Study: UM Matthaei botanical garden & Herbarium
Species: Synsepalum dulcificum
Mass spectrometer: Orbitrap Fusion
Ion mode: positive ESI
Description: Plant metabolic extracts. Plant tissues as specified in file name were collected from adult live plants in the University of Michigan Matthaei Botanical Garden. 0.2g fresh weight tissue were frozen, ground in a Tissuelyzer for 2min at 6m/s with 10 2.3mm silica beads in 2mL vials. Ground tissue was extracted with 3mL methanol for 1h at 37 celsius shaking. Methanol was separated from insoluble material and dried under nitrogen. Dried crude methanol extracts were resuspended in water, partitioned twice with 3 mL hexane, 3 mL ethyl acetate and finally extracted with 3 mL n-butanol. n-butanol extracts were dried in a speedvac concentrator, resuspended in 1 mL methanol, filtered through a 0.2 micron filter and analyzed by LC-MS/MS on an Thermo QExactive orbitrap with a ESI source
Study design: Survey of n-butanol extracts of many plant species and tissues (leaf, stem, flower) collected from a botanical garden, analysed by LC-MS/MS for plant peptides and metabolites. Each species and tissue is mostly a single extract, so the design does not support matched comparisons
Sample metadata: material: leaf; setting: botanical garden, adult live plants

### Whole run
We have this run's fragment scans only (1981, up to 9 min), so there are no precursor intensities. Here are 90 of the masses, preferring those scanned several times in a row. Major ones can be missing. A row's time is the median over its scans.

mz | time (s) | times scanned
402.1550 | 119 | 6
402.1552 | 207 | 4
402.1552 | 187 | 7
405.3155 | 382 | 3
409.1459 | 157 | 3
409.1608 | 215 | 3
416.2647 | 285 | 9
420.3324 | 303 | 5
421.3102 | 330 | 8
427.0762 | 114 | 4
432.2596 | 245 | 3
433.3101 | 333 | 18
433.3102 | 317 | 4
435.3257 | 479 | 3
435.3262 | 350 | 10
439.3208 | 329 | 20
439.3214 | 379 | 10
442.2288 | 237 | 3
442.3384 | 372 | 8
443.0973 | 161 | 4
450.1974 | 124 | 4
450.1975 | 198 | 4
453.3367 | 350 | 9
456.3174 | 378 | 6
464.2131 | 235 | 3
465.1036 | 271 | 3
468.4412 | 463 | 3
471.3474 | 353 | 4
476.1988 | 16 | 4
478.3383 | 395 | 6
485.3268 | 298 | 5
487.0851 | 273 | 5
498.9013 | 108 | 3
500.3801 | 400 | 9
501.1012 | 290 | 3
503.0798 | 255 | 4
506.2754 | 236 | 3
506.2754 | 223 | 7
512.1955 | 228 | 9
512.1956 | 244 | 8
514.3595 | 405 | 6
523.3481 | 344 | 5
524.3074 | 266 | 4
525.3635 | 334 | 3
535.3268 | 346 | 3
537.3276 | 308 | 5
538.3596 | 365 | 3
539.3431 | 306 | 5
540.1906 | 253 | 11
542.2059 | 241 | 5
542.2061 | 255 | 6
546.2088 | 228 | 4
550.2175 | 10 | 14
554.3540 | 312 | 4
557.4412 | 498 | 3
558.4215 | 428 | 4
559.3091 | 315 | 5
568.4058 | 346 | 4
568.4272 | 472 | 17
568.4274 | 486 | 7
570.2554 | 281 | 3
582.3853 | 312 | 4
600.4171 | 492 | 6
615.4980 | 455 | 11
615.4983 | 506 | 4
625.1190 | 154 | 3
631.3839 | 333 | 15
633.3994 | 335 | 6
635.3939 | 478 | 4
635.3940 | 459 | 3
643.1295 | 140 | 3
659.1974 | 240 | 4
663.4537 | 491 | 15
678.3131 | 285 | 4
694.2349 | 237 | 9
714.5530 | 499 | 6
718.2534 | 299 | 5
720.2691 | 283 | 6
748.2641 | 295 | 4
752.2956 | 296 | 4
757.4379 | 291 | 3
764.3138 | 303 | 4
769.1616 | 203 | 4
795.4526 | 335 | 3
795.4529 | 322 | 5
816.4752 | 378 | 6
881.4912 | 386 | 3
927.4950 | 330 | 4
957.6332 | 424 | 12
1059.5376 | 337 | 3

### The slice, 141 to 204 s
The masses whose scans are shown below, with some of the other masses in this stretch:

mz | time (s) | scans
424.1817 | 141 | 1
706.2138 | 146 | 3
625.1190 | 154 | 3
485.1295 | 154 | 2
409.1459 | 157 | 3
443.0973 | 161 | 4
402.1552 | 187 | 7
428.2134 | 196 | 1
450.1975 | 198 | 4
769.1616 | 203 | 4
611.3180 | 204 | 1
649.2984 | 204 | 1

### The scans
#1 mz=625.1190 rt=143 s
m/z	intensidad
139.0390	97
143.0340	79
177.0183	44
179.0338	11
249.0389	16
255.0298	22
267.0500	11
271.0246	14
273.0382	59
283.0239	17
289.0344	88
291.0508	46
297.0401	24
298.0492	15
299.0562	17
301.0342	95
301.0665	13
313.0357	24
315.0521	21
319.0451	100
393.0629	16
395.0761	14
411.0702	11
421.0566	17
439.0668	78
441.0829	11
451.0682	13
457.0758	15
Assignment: C30H25O15+; most likely C30H24O15 as [M+H]+. No structure assigned.
Peaks:
  139.0390 C7H7O3+
  143.0340 C6H7O4+
  177.0183 C9H5O4+
  179.0338 C9H7O4+
  249.0389 C12H9O6+
  267.0500 C12H11O7+
  289.0344 C14H9O7+
  291.0508 C14H11O7+
  297.0401 C16H9O6+
  299.0562 C16H11O6+
  301.0342 C15H9O7+
  313.0357 C16H9O7+
  319.0451 C15H11O8+
  395.0761 C21H15O8+
  411.0702 C21H15O9+
  421.0566 C22H13O9+
  439.0668 C22H15O10+
  441.0829 C22H17O10+
  457.0758 C22H17O11+

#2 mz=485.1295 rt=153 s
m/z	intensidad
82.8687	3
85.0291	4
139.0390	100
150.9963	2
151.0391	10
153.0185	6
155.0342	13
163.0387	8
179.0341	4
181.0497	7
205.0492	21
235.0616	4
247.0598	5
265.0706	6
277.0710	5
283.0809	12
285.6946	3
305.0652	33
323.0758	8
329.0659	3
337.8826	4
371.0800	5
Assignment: C21H25O13+; most likely C21H24O13 as [M+H]+. No structure assigned.
Peaks:
  85.0291 C4H5O2+
  139.0390 C7H7O3+
  151.0391 C8H7O3+
  153.0185 C7H5O4+
  155.0342 C7H7O4+
  163.0387 C9H7O3+
  179.0341 C9H7O4+
  181.0497 C9H9O4+
  205.0492 C11H9O4+
  247.0598 C13H11O5+
  265.0706 C13H13O6+
  277.0710 C14H13O6+
  283.0809 C13H15O7+
  305.0652 C15H13O7+
  323.0758 C15H15O8+

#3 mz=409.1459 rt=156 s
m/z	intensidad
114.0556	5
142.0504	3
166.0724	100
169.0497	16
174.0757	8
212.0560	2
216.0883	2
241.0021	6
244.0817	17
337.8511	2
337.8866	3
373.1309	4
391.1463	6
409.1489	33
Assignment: Best ion formula, uncertain: C18H26NaO9+. A better scan would help confirm this. Much of the strong signal is not assigned to this ion.

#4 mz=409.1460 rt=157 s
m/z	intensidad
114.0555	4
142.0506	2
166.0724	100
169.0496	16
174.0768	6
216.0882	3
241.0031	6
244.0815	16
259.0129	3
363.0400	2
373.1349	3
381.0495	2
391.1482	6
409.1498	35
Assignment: Small ions: 169.0496 C8H9O4+, 166.0724 C6H8N5O+. Formula: undetermined. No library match.

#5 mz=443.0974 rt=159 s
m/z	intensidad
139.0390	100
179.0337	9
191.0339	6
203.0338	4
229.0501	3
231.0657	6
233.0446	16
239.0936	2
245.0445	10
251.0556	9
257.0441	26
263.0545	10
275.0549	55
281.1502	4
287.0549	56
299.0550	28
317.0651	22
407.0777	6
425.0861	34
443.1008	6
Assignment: C22H19O10+; most likely C22H18O10 as [M+H]+. No structure assigned.
Peaks:
  139.0390 C7H7O3+
  179.0337 C9H7O4+
  191.0339 C10H7O4+
  203.0338 C11H7O4+
  231.0657 C13H11O4+
  233.0446 C12H9O5+
  245.0445 C13H9O5+
  251.0556 C12H11O6+
  257.0441 C14H9O5+
  263.0545 C13H11O6+
  275.0549 C14H11O6+
  287.0549 C15H11O6+
  299.0550 C16H11O6+
  317.0651 C16H13O7+
  407.0777 C22H15O8+ loss of 2 H2O
  425.0861 C22H17O9+ loss of H2O
  443.1008 C22H19O10+ precursor
Ranked candidates for C22H18O10 [M+H]+:
  O=C(c1cc(O)c(O)c(O)c1)C1(c2cc(O)cc(O)c2)Oc2cc(O)cc(O)c2CC1O (0.04)
  O=C(O)c1ccc(O)c(O)c1C1Cc2c(O)cc(O)cc2OC1c1cc(O)c(O)c(O)c1 (0.03)
  O=C1C=C2OC(C(=O)c3cc(O)c(O)c(O)c3)(c3cc(O)c(O)c(O)c3)CCC2=C(O)C1 (0.03)
  other (0.90)

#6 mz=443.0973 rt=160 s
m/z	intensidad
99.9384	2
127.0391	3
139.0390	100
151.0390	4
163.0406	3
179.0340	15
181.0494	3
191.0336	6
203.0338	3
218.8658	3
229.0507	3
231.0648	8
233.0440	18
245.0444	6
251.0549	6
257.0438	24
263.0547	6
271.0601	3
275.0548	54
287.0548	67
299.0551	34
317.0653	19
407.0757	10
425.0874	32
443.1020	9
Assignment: C22H19O10+; most likely C22H18O10 as [M+H]+. No structure assigned.
Peaks:
  139.0390 C7H7O3+
  179.0340 C9H7O4+
  191.0336 C10H7O4+
  231.0648 C13H11O4+
  233.0440 C12H9O5+
  245.0444 C13H9O5+
  251.0549 C12H11O6+
  257.0438 C14H9O5+
  263.0547 C13H11O6+
  275.0548 C14H11O6+
  287.0548 C15H11O6+
  299.0551 C16H11O6+
  317.0653 C16H13O7+
  407.0757 C22H15O8+ loss of 2 H2O
  425.0874 C22H17O9+ loss of H2O
  443.1020 C22H19O10+ precursor
Ranked candidates for C22H18O10 [M+H]+:
  O=C(c1cc(O)c(O)c(O)c1)C1(c2cc(O)cc(O)c2)Oc2cc(O)cc(O)c2CC1O (0.04)
  O=C(O)c1ccc(O)c(O)c1C1Cc2c(O)cc(O)cc2OC1c1cc(O)c(O)c(O)c1 (0.03)
  O=C1C=C2OC(C(=O)c3cc(O)c(O)c(O)c3)(c3cc(O)c(O)c(O)c3)CCC2=C(O)C1 (0.03)
  other (0.90)

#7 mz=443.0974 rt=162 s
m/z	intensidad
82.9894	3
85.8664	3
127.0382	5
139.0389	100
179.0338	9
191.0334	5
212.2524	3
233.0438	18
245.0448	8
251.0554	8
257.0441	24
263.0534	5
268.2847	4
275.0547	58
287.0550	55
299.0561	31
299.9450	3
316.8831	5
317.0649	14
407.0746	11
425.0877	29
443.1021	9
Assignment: C22H19O10+; most likely C22H18O10 as [M+H]+. No structure assigned.
Peaks:
  127.0382 C6H7O3+
  139.0389 C7H7O3+
  179.0338 C9H7O4+
  191.0334 C10H7O4+
  233.0438 C12H9O5+
  245.0448 C13H9O5+
  251.0554 C12H11O6+
  257.0441 C14H9O5+
  275.0547 C14H11O6+
  287.0550 C15H11O6+
  299.0561 C16H11O6+
  317.0649 C16H13O7+
  425.0877 C22H17O9+ loss of H2O
  443.1021 C22H19O10+ precursor
Ranked candidates for C22H18O10 [M+H]+:
  O=C(c1cc(O)c(O)c(O)c1)C1(c2cc(O)cc(O)c2)Oc2cc(O)cc(O)c2CC1O (0.04)
  O=C(O)c1ccc(O)c(O)c1C1Cc2c(O)cc(O)cc2OC1c1cc(O)c(O)c(O)c1 (0.03)
  O=C1C=C2OC(C(=O)c3cc(O)c(O)c(O)c3)(c3cc(O)c(O)c(O)c3)CCC2=C(O)C1 (0.03)
  other (0.90)

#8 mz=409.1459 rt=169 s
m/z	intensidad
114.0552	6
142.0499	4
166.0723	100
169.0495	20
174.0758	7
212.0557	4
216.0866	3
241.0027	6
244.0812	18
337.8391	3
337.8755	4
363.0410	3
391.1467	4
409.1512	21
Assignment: Best ion formula, uncertain: C18H26NaO9+. A better scan would help confirm this. Much of the strong signal is not assigned to this ion.

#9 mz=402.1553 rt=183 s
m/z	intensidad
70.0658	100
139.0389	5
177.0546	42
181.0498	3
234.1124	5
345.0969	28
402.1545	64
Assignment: Best ion formula, uncertain: C21H24NO7+.
Peaks:
  70.0658 C4H8N+
  139.0389 C7H7O3+
  177.0546 C10H9O3+
  234.1124 C13H16NO3+
  345.0969 C18H17O7+ loss of C3H7N
  402.1545 C21H24NO7+ precursor
Ranked candidates for C21H23NO7 [M+H]+:
  Oc1cc(C2Oc3c(c(O)cc(O)c3C3CCN3C3CC3)CC2O)cc(O)c1O (in silico) (0.11)
  other (0.89)

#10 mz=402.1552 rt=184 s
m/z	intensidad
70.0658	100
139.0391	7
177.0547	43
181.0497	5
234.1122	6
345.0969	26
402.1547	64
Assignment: Best ion formula, uncertain: C21H24NO7+.
Peaks:
  70.0658 C4H8N+
  139.0391 C7H7O3+
  177.0547 C10H9O3+
  181.0497 C9H9O4+
  234.1122 C13H16NO3+
  345.0969 C18H17O7+ loss of C3H7N
  402.1547 C21H24NO7+ precursor
Ranked candidates for C21H23NO7 [M+H]+:
  Oc1cc(C2Oc3c(c(O)cc(O)c3C3CCN3C3CC3)CC2O)cc(O)c1O (in silico) (0.11)
  other (0.89)

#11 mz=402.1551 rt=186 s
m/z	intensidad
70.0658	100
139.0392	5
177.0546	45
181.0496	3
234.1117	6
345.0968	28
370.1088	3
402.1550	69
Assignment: Best ion formula, uncertain: C21H24NO7+.
Peaks:
  70.0658 C4H8N+
  139.0392 C7H7O3+
  177.0546 C10H9O3+
  345.0968 C18H17O7+ loss of C3H7N
  402.1550 C21H24NO7+ precursor
Ranked candidates for C21H23NO7 [M+H]+:
  Oc1cc(C2Oc3c(c(O)cc(O)c3C3CCN3C3CC3)CC2O)cc(O)c1O (in silico) (0.11)
  other (0.89)

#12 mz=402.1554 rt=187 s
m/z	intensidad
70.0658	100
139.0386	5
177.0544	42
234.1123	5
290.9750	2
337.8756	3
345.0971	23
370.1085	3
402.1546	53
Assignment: Best ion formula, uncertain: C21H24NO7+.
Peaks:
  70.0658 C4H8N+
  139.0386 C7H7O3+
  177.0544 C10H9O3+
  234.1123 C13H16NO3+
  345.0971 C18H17O7+ loss of C3H7N
  402.1546 C21H24NO7+ precursor
Ranked candidates for C21H23NO7 [M+H]+:
  Oc1cc(C2Oc3c(c(O)cc(O)c3C3CCN3C3CC3)CC2O)cc(O)c1O (in silico) (0.11)
  other (0.89)

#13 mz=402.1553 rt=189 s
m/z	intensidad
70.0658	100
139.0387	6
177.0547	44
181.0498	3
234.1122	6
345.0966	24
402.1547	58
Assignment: Best ion formula, uncertain: C21H24NO7+.
Peaks:
  70.0658 C4H8N+
  139.0387 C7H7O3+
  177.0547 C10H9O3+
  234.1122 C13H16NO3+
  345.0966 C18H17O7+ loss of C3H7N
  402.1547 C21H24NO7+ precursor
Ranked candidates for C21H23NO7 [M+H]+:
  Oc1cc(C2Oc3c(c(O)cc(O)c3C3CCN3C3CC3)CC2O)cc(O)c1O (in silico) (0.11)
  other (0.89)

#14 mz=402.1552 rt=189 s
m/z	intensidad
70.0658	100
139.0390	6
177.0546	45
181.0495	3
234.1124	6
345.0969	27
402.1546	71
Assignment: Best ion formula, uncertain: C21H24NO7+.
Peaks:
  70.0658 C4H8N+
  139.0390 C7H7O3+
  177.0546 C10H9O3+
  234.1124 C13H16NO3+
  345.0969 C18H17O7+ loss of C3H7N
  402.1546 C21H24NO7+ precursor
Ranked candidates for C21H23NO7 [M+H]+:
  Oc1cc(C2Oc3c(c(O)cc(O)c3C3CCN3C3CC3)CC2O)cc(O)c1O (in silico) (0.11)
  other (0.89)

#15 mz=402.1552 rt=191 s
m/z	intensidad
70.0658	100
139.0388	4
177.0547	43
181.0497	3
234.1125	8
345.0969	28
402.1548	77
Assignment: Best ion formula, uncertain: C21H24NO7+.
Peaks:
  70.0658 C4H8N+
  139.0388 C7H7O3+
  177.0547 C10H9O3+
  234.1125 C13H16NO3+
  345.0969 C18H17O7+ loss of C3H7N
  402.1548 C21H24NO7+ precursor
Ranked candidates for C21H23NO7 [M+H]+:
  Oc1cc(C2Oc3c(c(O)cc(O)c3C3CCN3C3CC3)CC2O)cc(O)c1O (in silico) (0.11)
  other (0.89)

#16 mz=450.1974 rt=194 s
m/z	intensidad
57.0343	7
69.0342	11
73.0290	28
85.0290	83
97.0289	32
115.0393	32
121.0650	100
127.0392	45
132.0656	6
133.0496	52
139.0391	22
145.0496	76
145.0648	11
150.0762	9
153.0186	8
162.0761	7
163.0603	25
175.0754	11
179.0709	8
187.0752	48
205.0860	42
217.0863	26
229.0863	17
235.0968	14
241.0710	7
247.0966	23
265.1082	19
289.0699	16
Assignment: [M+NH4]+ of C19H28O11; a weak lead is OCC1OC(OCCc2ccc(O)cc2)C(OC2OCC(O)C(O)C2O)C(O)C1O or something close to it.
Peaks:
  57.0343 C3H5O+
  69.0342 C4H5O+
  73.0290 C3H5O2+
  85.0290 C4H5O2+
  97.0289 C5H5O2+
  115.0393 C5H7O3+
  121.0650 C8H9O+
  127.0392 C6H7O3+
  133.0496 C5H9O4+
  139.0391 C7H7O3+
  145.0496 C6H9O4+
  145.0648 C10H9O+
  150.0762 C5H12NO4+
  153.0186 C7H5O4+
  162.0761 C6H12NO4+
  163.0603 C6H11O5+
  175.0754 C11H11O2+
  179.0709 C10H11O3+
  187.0752 C12H11O2+
  205.0860 C12H13O3+
  217.0863 C13H13O3+
  229.0863 C14H13O3+
  235.0968 C13H15O4+
  241.0710 C11H13O6+
  247.0966 C14H15O4+
Ranked candidates for C19H28O11 [M+NH4]+:
  OCC1OC(OCCc2ccc(O)cc2)C(OC2OCC(O)C(O)C2O)C(O)C1O (0.29)
  OCCc1ccc(OC2OC(COC3OCC(O)C(O)C3O)C(O)C(O)C2O)cc1 (0.09)
  Oc1ccc(CCOC2OC(COC3OCC(O)C(O)C3O)C(O)C(O)C2O)cc1 (0.08)
  Darendoside A, OCC1OC(OCCc2ccc(O)cc2)C(OC2OCC(O)(CO)C2O)C(O)C1O (0.03)
  other (0.51)

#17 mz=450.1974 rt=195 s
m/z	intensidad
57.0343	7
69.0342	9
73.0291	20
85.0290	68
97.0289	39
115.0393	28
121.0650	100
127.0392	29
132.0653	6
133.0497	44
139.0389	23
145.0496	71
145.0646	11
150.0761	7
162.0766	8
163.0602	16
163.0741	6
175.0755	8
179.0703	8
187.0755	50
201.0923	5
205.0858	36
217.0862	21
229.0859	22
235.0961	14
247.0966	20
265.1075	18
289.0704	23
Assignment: [M+NH4]+ of C19H28O11; a weak lead is OCC1OC(OCCc2ccc(O)cc2)C(OC2OCC(O)C(O)C2O)C(O)C1O or something close to it.
Peaks:
  57.0343 C3H5O+
  69.0342 C4H5O+
  73.0291 C3H5O2+
  85.0290 C4H5O2+
  97.0289 C5H5O2+
  115.0393 C5H7O3+
  121.0650 C8H9O+
  127.0392 C6H7O3+
  133.0497 C5H9O4+
  139.0389 C7H7O3+
  145.0496 C6H9O4+
  145.0646 C10H9O+
  150.0761 C5H12NO4+
  162.0766 C6H12NO4+
  163.0602 C6H11O5+
  175.0755 C11H11O2+
  179.0703 C10H11O3+
  187.0755 C12H11O2+
  205.0858 C12H13O3+
  217.0862 C13H13O3+
  229.0859 C14H13O3+
  235.0961 C13H15O4+
  247.0966 C14H15O4+
Ranked candidates for C19H28O11 [M+NH4]+:
  OCC1OC(OCCc2ccc(O)cc2)C(OC2OCC(O)C(O)C2O)C(O)C1O (0.29)
  OCCc1ccc(OC2OC(COC3OCC(O)C(O)C3O)C(O)C(O)C2O)cc1 (0.09)
  Oc1ccc(CCOC2OC(COC3OCC(O)C(O)C3O)C(O)C(O)C2O)cc1 (0.08)
  Darendoside A, OCC1OC(OCCc2ccc(O)cc2)C(OC2OCC(O)(CO)C2O)C(O)C1O (0.03)
  other (0.51)

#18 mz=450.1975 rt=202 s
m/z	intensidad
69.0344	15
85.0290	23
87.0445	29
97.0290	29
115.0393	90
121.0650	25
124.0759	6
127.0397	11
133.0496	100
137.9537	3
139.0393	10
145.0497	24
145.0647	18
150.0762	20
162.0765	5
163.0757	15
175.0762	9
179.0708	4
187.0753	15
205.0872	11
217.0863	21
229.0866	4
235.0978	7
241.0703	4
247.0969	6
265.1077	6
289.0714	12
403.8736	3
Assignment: [M+NH4]+ of C19H28O11: osmanthuside H, OCC1(O)COC(OCC2OC(OCCc3ccc(O)cc3)C(O)C(O)C2O)C1O, or an isomer much like it.
Peaks:
  69.0344 C4H5O+
  85.0290 C4H5O2+
  87.0445 C4H7O2+
  97.0290 C5H5O2+
  115.0393 C5H7O3+
  121.0650 C8H9O+
  127.0397 C6H7O3+
  133.0496 C5H9O4+
  139.0393 C7H7O3+
  145.0497 C6H9O4+
  145.0647 C10H9O+
  150.0762 C5H12NO4+
  162.0765 C6H12NO4+
  163.0757 C10H11O2+
  175.0762 C11H11O2+
  179.0708 C10H11O3+
  187.0753 C12H11O2+
  217.0863 C13H13O3+
  229.0866 C14H13O3+
  241.0703 C11H13O6+
  247.0969 C14H15O4+

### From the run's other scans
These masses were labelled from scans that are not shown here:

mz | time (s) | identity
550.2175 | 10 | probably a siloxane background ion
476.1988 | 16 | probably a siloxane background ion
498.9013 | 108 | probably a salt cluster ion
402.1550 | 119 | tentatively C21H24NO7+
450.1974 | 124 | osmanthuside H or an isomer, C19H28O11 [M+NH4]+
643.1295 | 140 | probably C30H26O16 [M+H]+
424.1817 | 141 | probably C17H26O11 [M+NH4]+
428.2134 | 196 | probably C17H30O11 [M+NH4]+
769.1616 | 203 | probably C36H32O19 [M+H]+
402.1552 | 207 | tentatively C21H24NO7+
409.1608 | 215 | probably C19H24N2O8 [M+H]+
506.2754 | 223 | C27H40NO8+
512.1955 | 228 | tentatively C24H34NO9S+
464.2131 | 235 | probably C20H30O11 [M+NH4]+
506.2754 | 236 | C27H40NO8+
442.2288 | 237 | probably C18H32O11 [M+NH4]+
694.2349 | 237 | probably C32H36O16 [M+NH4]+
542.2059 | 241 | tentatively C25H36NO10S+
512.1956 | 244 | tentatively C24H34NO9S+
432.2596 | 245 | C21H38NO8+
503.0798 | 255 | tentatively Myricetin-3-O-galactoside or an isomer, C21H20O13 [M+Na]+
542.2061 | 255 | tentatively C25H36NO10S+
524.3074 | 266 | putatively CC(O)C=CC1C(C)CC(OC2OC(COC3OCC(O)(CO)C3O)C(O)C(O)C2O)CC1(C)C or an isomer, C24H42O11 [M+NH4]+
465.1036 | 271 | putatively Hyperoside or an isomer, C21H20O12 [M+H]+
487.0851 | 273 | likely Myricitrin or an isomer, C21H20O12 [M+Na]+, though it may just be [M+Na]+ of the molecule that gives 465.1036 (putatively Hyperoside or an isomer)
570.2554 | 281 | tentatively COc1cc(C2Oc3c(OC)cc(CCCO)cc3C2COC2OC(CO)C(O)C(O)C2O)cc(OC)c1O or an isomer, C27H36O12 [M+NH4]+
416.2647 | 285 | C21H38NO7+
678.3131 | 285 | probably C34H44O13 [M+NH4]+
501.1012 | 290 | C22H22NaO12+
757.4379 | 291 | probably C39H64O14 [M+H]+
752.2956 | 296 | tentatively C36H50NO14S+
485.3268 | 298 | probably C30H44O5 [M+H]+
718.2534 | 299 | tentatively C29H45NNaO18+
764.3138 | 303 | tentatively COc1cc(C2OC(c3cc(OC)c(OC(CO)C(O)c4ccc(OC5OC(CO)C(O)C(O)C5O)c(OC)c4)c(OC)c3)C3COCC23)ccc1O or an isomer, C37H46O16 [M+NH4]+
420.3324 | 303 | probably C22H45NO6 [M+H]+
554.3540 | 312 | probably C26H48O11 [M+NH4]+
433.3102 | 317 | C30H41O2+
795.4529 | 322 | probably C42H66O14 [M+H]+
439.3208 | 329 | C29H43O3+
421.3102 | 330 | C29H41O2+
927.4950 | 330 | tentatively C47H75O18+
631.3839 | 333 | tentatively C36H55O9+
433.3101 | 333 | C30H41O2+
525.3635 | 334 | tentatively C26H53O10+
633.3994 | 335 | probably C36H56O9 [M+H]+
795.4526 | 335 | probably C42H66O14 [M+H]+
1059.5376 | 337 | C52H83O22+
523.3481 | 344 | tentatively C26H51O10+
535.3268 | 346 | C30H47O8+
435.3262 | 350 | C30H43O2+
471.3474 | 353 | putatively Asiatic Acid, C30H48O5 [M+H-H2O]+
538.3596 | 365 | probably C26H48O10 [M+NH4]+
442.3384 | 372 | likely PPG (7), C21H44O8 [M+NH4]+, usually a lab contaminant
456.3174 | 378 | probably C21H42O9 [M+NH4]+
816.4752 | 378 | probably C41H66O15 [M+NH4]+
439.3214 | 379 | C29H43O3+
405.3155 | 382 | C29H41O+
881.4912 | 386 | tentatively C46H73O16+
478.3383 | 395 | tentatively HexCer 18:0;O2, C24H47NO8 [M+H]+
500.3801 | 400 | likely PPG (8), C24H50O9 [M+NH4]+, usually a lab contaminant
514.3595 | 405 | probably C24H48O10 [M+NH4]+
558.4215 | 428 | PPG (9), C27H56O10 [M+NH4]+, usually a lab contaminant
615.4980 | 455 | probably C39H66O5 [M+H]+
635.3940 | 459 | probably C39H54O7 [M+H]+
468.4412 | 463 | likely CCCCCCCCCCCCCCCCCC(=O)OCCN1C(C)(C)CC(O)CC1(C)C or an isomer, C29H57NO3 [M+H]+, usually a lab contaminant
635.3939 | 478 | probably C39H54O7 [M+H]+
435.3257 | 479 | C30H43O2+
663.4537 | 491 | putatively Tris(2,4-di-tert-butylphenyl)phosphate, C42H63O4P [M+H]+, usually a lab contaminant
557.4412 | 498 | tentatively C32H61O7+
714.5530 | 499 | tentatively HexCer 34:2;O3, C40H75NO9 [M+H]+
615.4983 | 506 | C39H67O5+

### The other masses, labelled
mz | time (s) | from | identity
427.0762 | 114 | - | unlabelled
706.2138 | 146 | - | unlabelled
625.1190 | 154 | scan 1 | probably C30H24O15 [M+H]+
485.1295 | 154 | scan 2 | probably C21H24O13 [M+H]+
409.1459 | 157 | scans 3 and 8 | tentatively C18H26NaO9+ (the spectrum may be mixed)
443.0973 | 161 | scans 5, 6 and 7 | probably C22H18O10 [M+H]+
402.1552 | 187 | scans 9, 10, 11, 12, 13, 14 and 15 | tentatively C21H24NO7+
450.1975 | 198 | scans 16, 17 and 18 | osmanthuside H or an isomer, C19H28O11 [M+NH4]+
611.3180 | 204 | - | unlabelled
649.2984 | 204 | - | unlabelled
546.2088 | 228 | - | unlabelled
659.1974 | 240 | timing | probably [M+H-H2O]+ of the molecule that gives 694.2349 (C32H36O16)
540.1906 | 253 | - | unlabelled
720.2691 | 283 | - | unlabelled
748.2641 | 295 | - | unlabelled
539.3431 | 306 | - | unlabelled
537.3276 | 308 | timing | probably [M+H]+ of the molecule that gives 554.3540 (C26H48O11)
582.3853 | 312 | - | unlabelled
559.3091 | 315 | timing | probably [M+Na]+ of the molecule that gives 554.3540 (C26H48O11)
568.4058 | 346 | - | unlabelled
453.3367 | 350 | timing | probably [M+H-2H2O]+ of the molecule that gives 471.3474 (putatively Asiatic Acid)
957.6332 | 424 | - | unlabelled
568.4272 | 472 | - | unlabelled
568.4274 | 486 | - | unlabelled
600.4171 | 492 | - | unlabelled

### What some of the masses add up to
- At 237 s, 2 masses probably come from one molecule, C32H36O16: 694.2349 [M+NH4]+ and 659.1974 [M+H-H2O]+.
- At 312 s, 3 masses probably come from one molecule, C26H48O11: 554.3540 [M+NH4]+, 537.3276 [M+H]+ and 559.3091 [M+Na]+.
- At 353 s, 2 masses probably come from one molecule, putatively Asiatic Acid (C30H48O5): 471.3474 [M+H-H2O]+ and 453.3367 [M+H-2H2O]+.